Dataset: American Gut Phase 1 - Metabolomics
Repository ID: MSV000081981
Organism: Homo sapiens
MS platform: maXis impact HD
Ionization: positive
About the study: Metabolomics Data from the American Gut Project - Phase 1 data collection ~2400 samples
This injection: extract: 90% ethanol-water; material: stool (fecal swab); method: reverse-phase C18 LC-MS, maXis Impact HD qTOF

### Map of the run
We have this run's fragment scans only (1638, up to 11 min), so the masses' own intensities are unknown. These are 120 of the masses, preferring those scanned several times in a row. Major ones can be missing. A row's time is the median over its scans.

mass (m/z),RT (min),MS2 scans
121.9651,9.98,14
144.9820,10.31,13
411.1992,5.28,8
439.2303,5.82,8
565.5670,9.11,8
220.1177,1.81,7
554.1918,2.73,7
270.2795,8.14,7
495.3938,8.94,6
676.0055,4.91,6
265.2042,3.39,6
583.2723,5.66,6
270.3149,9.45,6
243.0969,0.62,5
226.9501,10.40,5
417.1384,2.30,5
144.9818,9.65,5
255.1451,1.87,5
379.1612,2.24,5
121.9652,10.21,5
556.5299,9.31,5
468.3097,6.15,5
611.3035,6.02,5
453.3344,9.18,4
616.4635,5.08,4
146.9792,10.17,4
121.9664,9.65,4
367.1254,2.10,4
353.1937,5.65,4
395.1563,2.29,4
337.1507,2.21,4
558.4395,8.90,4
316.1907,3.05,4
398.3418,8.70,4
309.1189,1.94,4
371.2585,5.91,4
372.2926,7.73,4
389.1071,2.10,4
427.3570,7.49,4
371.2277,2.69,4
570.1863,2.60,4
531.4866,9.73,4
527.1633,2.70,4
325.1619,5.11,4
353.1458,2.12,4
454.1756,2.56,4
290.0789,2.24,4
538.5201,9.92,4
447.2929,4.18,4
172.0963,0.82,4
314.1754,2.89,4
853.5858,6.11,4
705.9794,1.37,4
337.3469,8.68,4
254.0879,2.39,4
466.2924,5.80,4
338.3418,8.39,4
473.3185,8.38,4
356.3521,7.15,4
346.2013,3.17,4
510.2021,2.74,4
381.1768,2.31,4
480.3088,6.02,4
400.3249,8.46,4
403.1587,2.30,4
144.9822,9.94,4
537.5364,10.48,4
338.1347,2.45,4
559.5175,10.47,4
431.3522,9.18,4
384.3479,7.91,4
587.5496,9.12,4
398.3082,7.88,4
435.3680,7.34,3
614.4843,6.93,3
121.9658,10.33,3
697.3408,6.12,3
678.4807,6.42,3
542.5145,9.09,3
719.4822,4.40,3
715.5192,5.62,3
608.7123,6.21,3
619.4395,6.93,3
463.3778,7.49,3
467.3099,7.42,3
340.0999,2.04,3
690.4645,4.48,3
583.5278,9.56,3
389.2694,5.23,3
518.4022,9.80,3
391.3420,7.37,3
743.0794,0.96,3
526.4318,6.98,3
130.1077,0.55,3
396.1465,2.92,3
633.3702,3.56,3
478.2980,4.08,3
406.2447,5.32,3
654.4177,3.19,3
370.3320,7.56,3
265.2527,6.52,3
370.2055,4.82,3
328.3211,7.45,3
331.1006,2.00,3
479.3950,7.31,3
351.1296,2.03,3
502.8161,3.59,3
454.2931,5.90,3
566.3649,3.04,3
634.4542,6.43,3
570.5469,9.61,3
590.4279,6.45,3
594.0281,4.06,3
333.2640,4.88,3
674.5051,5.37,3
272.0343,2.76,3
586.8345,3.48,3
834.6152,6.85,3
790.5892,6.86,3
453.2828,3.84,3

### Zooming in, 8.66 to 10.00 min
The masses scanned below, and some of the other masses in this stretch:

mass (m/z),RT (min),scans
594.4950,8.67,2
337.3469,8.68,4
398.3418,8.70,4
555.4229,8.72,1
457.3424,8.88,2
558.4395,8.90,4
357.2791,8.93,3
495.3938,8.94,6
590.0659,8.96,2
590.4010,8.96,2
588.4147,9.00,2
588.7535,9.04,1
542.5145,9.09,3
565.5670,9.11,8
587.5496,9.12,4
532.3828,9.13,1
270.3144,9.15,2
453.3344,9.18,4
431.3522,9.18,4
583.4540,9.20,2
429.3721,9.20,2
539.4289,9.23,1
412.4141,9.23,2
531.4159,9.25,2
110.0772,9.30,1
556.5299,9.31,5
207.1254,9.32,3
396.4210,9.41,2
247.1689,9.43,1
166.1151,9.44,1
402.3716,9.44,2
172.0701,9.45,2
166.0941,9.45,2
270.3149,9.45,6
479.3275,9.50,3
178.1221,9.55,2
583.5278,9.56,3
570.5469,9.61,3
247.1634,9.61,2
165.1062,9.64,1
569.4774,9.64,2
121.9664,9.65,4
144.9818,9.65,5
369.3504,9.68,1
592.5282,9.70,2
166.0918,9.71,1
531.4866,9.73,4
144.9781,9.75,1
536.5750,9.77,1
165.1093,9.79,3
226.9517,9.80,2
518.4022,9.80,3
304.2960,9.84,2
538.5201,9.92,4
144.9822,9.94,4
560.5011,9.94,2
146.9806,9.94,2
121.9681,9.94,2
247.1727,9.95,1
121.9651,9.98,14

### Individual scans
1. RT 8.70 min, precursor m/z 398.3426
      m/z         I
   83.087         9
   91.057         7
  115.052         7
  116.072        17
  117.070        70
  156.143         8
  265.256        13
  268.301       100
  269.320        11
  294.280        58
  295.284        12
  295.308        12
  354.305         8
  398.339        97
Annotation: C27H44NO+; most likely C27H43NO as [M+H]+. No structure assigned. Confidence 0.73.
Peaks: 398.339 C27H44NO+ precursor | 294.280 C19H36NO+ | 268.301 C18H38N+ | 117.070 C9H9+

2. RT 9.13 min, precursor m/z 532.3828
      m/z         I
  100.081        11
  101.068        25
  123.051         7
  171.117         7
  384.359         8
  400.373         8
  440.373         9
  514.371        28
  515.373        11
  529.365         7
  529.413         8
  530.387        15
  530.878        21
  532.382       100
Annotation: Neutral losses: H2O to 514.371. Low-mass fragments fit 171.117 C13H15+.

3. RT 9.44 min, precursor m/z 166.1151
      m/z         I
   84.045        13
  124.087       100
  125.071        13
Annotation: Unknown.

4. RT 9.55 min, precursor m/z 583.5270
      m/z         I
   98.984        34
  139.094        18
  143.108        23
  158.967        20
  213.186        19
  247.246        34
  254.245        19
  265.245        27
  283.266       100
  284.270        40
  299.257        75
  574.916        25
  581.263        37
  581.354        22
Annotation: The ion is C36H71O5+. A better scan would help confirm this. Some main peaks are unassigned, so the spectrum may be mixed.

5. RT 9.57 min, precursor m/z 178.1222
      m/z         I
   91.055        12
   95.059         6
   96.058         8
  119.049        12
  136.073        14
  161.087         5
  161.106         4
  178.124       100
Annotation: The ion is C11H16NO+.

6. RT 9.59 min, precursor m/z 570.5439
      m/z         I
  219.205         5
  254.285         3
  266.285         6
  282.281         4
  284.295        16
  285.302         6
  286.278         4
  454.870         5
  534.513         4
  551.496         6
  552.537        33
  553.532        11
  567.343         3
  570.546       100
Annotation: C35H72NO4+; most likely C35H71NO4 as [M+H]+. No structure assigned. Confidence 0.80. Likely class: Sphingolipids.
Peaks: 570.546 C35H72NO4+ precursor | 552.537 C35H70NO3+ loss of H2O | 284.295 C18H38NO+ | 266.285 C18H36N+ | 254.285 C17H36N+

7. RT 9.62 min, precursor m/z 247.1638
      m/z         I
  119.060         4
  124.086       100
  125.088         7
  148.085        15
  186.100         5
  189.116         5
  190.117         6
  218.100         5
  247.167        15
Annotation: Best ion formula, uncertain: C11H23N2O4+. A better scan would help confirm this. Some main peaks are unassigned, so the spectrum may be mixed.

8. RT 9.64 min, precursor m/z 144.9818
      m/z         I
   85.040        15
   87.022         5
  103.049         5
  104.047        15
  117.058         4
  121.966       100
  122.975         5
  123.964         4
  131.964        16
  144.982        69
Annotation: Likely inorganic or metal-containing ion. Confidence 0.80.

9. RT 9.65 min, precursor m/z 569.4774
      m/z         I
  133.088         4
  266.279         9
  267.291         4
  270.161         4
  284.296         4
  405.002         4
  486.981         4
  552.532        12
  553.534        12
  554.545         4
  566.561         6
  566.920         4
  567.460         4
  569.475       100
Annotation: Best ion formula, uncertain: C34H65O6+. Another ion of the same compound would help confirm this.

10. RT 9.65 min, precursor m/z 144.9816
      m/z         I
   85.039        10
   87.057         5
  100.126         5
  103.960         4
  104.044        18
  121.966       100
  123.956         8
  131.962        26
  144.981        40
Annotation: Likely inorganic or metal-containing ion. Confidence 0.80.

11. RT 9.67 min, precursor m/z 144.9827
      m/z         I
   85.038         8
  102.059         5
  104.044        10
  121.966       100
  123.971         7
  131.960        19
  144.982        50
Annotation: Best ion formula, uncertain: C5H2N2NaS+. A better scan would help confirm this. Some main peaks are unassigned, so the spectrum may be mixed.

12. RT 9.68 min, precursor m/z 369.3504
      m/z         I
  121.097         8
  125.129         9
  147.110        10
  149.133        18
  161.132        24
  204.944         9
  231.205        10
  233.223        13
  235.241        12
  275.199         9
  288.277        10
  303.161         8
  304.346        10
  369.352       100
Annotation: The ion is C27H45+. A better scan would help confirm this.

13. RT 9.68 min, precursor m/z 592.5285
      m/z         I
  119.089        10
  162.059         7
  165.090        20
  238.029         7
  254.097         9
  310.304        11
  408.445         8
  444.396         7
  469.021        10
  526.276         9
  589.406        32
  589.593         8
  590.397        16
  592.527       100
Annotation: Best ion formula, uncertain: C37H70NO4+. A better scan would help confirm this.

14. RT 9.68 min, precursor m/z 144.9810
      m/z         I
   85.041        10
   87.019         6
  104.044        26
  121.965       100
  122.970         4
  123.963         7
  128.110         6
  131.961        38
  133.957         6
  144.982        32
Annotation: Best ion formula, uncertain: C2H7ClO3P+. A better scan would help confirm this. Some main peaks are unassigned, so the spectrum may be mixed.

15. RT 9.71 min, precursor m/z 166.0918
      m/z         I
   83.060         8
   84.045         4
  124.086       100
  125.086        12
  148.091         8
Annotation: Not annotated.

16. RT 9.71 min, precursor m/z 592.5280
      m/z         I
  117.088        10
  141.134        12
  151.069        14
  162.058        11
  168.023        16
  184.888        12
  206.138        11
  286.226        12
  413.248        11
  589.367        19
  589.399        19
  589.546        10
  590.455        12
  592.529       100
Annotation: Best ion formula, uncertain: C37H70NO4+. A better scan would help confirm this.

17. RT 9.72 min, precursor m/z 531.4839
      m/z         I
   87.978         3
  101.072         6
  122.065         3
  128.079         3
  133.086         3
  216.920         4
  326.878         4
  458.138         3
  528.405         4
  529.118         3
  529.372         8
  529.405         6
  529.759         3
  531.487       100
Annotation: Best ion formula, uncertain: C32H64N2NaO2+. Another ion of the same compound would help confirm this.

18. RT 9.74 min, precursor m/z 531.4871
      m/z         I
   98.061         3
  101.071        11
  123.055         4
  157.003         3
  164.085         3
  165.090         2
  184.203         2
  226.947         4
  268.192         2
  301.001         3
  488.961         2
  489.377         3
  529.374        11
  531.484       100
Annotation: Best ion formula, uncertain: C32H64N2NaO2+. Another ion of the same compound would help confirm this.

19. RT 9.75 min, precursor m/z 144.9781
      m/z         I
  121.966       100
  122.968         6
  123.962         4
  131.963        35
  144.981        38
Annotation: Likely inorganic or metal-containing ion. Confidence 0.80.

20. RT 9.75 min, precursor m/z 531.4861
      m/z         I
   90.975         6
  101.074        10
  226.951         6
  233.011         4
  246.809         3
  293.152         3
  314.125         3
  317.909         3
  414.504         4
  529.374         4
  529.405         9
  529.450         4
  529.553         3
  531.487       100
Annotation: Best ion formula, uncertain: C32H64N2NaO2+. Another ion of the same compound would help confirm this.

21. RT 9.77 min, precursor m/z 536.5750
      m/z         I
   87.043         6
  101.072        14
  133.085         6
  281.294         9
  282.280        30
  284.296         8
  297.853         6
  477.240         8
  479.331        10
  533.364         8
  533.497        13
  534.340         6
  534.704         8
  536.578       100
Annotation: Best ion formula, uncertain: C36H74NO+. A better scan would help confirm this.

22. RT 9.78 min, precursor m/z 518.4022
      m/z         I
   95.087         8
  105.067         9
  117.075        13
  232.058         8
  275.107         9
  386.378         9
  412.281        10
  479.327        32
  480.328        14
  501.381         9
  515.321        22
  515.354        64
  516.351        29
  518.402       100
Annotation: Unassigned.

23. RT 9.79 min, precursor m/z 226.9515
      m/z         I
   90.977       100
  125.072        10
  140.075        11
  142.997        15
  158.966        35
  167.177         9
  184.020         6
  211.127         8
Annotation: Likely salt cluster ion. A better scan would help confirm this. Confidence 0.95.

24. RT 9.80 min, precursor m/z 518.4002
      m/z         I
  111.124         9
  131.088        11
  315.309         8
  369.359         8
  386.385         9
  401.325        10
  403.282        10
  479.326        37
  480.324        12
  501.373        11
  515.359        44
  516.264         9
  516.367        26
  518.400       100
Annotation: Neutral losses: NH3 to 501.373.

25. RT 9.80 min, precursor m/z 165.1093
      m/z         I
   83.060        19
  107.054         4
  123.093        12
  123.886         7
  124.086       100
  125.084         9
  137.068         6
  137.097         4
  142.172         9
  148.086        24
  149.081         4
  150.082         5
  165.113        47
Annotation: Low-mass fragments fit 83.060 C4H7N2+.

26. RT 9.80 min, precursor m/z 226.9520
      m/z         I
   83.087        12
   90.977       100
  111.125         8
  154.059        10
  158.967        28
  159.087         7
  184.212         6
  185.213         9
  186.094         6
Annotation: Likely salt cluster ion. Confidence 0.97.

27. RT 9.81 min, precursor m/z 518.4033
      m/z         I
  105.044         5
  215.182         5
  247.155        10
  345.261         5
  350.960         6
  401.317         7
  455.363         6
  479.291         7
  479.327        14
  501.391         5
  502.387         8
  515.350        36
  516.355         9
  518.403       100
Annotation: Low-mass fragments fit 105.044 C6H5N2+.

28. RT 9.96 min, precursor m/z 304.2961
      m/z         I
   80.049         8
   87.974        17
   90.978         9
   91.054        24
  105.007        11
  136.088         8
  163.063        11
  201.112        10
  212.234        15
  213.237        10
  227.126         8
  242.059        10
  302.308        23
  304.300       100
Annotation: Low-mass fragments fit 91.054 C7H7+, 80.049 C5H6N+.

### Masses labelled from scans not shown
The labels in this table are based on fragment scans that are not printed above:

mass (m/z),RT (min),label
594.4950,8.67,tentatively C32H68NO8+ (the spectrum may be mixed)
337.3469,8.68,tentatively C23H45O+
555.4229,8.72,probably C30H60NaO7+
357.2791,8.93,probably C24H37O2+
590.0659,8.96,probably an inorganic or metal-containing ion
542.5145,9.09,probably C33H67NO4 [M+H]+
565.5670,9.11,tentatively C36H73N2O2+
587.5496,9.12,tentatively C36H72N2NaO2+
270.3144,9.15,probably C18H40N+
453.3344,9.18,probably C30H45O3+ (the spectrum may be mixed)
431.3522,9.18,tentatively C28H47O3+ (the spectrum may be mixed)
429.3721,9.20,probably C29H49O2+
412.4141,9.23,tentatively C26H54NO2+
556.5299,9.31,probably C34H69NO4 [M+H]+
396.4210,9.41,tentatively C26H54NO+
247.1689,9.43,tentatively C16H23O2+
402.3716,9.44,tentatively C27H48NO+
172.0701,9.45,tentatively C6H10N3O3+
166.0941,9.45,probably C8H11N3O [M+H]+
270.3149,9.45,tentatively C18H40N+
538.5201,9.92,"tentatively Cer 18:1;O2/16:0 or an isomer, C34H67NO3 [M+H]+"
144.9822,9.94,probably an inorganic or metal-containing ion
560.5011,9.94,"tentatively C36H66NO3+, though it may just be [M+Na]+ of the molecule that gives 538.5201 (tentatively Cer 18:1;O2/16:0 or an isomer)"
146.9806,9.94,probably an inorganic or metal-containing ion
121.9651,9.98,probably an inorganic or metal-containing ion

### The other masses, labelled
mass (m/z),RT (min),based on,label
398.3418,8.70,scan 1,probably C27H43NO [M+H]+
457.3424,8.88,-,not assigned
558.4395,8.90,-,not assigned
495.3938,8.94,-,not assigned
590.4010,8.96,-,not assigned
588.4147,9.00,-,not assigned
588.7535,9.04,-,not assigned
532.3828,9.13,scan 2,not assigned
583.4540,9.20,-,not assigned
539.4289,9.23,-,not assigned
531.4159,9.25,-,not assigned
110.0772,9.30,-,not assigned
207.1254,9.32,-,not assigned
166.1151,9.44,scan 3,not assigned
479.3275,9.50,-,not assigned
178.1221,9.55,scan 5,probably C11H16NO+
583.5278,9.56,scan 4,probably C36H71O5+ (the spectrum may be mixed)
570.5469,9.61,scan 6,probably C35H71NO4 [M+H]+
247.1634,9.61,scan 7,tentatively C11H23N2O4+ (the spectrum may be mixed)
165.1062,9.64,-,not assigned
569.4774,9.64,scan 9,tentatively C34H65O6+
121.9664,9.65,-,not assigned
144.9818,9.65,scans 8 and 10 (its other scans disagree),probably an inorganic or metal-containing ion
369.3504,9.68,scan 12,probably C27H45+
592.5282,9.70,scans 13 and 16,tentatively C37H70NO4+
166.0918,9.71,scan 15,not assigned
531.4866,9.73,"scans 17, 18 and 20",tentatively C32H64N2NaO2+
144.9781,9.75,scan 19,probably an inorganic or metal-containing ion
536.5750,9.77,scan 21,tentatively C36H74NO+
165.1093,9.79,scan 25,not assigned
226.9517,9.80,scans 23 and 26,probably a salt cluster ion
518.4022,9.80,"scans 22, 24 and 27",not assigned
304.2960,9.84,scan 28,not assigned
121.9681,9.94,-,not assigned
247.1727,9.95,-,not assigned